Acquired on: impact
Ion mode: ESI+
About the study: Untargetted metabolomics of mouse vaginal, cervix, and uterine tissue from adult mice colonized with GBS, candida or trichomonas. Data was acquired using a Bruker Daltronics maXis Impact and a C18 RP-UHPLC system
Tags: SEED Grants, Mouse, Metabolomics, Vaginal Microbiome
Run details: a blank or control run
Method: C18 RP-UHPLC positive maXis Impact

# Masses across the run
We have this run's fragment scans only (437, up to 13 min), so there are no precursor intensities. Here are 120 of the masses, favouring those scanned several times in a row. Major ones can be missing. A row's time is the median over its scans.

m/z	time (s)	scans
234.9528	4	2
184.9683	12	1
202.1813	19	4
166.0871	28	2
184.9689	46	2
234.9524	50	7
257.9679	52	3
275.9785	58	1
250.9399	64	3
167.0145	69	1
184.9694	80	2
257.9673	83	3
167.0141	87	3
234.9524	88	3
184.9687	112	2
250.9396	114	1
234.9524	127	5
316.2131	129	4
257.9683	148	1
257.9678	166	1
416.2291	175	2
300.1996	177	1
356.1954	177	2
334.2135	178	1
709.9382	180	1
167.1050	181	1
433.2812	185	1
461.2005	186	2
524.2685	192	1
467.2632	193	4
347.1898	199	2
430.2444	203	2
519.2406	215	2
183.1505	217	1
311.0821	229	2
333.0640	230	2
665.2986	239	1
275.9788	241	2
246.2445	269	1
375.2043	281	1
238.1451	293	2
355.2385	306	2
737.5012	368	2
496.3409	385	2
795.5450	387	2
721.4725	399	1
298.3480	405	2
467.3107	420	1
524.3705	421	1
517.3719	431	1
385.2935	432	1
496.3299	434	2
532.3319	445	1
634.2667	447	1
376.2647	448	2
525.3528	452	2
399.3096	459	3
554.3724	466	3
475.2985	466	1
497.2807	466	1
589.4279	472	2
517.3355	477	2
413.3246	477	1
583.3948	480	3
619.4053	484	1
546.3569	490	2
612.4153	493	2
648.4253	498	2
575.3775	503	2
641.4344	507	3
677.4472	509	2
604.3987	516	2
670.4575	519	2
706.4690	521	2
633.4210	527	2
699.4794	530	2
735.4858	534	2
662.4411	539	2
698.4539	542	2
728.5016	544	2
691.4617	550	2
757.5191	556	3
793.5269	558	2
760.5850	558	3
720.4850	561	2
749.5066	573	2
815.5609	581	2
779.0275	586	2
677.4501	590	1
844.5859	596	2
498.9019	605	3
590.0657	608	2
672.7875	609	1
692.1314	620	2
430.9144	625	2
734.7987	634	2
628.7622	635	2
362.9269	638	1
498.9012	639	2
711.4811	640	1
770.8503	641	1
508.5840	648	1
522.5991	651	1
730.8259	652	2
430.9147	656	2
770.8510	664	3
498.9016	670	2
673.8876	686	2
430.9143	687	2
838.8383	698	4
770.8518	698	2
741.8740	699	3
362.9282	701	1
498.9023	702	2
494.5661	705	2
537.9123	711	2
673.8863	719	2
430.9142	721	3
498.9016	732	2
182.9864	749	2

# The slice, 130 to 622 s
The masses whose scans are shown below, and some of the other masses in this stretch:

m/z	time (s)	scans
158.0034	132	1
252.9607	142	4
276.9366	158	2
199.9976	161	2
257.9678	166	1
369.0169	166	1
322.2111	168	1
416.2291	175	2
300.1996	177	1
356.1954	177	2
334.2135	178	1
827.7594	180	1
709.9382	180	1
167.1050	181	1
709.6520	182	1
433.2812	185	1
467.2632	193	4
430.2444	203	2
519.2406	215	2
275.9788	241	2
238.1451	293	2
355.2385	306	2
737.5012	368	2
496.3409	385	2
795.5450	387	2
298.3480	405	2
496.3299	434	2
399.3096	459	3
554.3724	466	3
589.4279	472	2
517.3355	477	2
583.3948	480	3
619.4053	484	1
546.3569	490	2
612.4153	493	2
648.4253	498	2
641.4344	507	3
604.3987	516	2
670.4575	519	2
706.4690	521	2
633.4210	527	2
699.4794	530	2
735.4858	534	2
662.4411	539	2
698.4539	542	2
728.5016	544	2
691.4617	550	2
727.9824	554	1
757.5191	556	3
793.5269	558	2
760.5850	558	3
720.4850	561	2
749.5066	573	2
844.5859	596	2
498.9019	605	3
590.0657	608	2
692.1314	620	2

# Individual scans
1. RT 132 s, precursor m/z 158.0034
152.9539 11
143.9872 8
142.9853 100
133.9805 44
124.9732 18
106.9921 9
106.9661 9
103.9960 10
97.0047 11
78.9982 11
Reads as inorganic or metal-containing ion. (p = 0.80)

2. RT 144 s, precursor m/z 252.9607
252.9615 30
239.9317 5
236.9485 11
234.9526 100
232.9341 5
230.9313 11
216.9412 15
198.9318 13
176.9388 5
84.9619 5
Reads as inorganic or metal-containing ion. (p = 0.80)

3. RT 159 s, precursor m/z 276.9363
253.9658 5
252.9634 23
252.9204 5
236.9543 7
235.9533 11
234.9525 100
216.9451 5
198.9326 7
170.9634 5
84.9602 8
Reads as inorganic or metal-containing ion. (p = 0.80)

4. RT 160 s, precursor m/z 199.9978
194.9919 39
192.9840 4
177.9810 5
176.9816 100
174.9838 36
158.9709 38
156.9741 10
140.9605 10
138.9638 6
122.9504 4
Reads as inorganic or metal-containing ion. (p = 0.80)

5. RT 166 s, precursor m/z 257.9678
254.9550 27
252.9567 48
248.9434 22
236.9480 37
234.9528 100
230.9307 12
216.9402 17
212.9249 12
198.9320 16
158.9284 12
Reads as inorganic or metal-containing ion. (p = 0.80)

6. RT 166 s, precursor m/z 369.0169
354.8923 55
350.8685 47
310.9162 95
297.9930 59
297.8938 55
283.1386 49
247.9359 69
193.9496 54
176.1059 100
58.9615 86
Reads as inorganic or metal-containing ion. A better scan would help confirm this. (p = 0.75)

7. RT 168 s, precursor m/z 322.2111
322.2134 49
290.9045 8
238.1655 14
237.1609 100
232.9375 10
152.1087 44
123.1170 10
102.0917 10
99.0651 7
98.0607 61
Tentative composition C17H28N3O3+. A better scan would help confirm this. (p = 0.73).
Peak assignments: 98.0607 C5H8NO+; 102.0917 C5H12NO+; 123.1170 C9H15+; 237.1609 C13H21N2O2+ loss of C4H7NO; 322.2134 precursor

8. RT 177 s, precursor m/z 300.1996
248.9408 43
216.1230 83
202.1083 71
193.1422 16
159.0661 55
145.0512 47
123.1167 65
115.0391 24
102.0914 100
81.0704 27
Probably not a sample metabolite as such: magnesium adduct ion, MgC12H31NO4Na+. (p = 0.56)

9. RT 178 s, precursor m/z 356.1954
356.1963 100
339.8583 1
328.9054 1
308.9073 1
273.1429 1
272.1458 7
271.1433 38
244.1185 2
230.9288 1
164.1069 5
Ion C18H27N3NaO3+, likely [M+Na]+ of C18H27N3O3; structure open. This ion alone may not settle the call. (p = 0.85).
Peak assignments: 164.1069 C10H14NO+; 356.1963 precursor

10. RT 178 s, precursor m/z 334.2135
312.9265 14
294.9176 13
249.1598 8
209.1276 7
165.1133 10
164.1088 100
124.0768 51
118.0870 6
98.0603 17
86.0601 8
Comes out with scan 9, and the two masses fit one molecule, C18H27N3O3, as [M+Na]+ there and [M+H]+ here. That would make the ion C18H28N3O3+.

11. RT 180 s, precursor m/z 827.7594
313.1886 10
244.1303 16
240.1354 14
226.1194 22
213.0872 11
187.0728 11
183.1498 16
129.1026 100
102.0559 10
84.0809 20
Unassigned.

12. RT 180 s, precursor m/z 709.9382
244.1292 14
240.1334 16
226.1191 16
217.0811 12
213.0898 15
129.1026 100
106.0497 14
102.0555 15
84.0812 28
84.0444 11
Unassigned.

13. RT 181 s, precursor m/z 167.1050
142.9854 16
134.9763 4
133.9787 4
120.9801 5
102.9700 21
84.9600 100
Reads as inorganic or metal-containing ion. (p = 0.80)

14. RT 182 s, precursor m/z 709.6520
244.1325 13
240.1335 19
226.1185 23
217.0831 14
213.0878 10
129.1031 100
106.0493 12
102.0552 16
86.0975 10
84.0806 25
No confident match or formula.

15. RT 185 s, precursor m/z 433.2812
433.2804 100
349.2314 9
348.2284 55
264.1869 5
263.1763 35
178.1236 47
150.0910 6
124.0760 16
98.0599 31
Tentatively O=C1CCCN1CCC(CC(CCN1CCCC1=O)N1CCCC1=O)N1CCCC1=O (C23H36N4O4, [M+H]+). (p = 0.69).
Peak assignments: 98.0599 C5H8NO+; 124.0760 C7H10NO+; 150.0910 C9H12NO+; 178.1236 C11H16NO+; 263.1763 C15H23N2O2+; 348.2284 C19H30N3O3+ loss of C4H7NO; 433.2804 precursor
Ranked candidates for C23H36N4O4 [M+H]+: O=C1CCCN1CCC(CC(CCN1CCCC1=O)N1CCCC1=O)N1CCCC1=O, p=0.69; other, p=0.31

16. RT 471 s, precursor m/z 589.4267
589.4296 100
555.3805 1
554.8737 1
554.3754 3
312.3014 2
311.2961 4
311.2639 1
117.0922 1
Ranked ion formulas (unconfirmed): C39H57O4+ 0.19.

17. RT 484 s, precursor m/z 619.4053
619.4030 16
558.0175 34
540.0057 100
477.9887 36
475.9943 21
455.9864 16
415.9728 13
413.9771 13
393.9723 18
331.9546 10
Tentative composition C30H60NaO11+. Much of the strong signal is not assigned to this ion.

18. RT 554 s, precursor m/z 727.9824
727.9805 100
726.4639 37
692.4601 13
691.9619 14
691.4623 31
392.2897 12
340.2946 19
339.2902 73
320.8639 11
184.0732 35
Precursor loses 2 H2O to 691.9619.

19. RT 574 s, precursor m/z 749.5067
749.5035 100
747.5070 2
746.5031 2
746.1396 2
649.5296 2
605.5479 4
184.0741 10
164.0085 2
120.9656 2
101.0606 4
Likely the lipid PC 30:3;O2 (C38H70NO10P, [M+NH4]+).

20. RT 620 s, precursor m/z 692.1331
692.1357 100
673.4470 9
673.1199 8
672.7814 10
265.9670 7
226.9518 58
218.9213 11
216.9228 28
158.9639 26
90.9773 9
Reads as inorganic or metal-containing ion. (p = 0.80)

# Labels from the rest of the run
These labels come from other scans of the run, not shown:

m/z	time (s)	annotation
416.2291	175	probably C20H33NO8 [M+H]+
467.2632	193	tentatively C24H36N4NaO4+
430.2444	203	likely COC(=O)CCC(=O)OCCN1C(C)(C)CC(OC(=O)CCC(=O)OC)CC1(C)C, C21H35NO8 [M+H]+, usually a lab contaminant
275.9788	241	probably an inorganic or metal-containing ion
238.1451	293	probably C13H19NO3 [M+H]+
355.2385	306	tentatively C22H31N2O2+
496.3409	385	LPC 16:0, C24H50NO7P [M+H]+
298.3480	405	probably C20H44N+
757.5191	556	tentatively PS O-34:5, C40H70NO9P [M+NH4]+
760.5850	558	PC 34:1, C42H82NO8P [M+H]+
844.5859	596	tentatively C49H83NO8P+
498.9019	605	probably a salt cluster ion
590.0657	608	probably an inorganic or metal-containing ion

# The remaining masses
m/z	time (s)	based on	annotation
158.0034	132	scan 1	probably an inorganic or metal-containing ion
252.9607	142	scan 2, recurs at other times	probably an inorganic or metal-containing ion (perhaps background, or a peak's tail)
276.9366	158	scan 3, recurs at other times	probably an inorganic or metal-containing ion (perhaps background, or a peak's tail)
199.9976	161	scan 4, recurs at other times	probably an inorganic or metal-containing ion (perhaps background, or a peak's tail)
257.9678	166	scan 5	probably an inorganic or metal-containing ion
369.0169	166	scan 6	probably an inorganic or metal-containing ion
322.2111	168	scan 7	tentatively C17H28N3O3+
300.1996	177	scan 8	probably a magnesium adduct ion
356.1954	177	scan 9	probably C18H27N3O3 [M+Na]+
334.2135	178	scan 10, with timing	probably [M+H]+ of the molecule that gives 356.1954 (C18H27N3O3)
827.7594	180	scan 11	unknown
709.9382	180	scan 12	unknown
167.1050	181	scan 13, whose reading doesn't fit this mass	unknown
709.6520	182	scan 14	unknown
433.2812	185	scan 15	tentatively O=C1CCCN1CCC(CC(CCN1CCCC1=O)N1CCCC1=O)N1CCCC1=O, C23H36N4O4 [M+H]+, usually a lab contaminant
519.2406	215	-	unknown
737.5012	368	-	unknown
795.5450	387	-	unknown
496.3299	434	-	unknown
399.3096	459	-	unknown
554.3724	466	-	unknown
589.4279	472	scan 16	unknown
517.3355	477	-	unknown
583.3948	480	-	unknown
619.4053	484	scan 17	tentatively C30H60NaO11+ (the spectrum may be mixed)
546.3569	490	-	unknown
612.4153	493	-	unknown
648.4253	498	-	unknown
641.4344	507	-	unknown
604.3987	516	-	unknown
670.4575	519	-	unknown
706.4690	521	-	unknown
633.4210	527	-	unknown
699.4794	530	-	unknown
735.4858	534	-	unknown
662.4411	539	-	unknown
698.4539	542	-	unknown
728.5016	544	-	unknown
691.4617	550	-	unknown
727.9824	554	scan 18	unknown
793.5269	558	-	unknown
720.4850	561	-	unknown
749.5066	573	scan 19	likely PC 30:3;O2, C38H70NO10P [M+NH4]+
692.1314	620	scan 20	probably an inorganic or metal-containing ion

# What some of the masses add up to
- At 177 s, 2 masses probably come from one molecule, C18H27N3O3: 356.1954 [M+Na]+ and 334.2135 [M+H]+.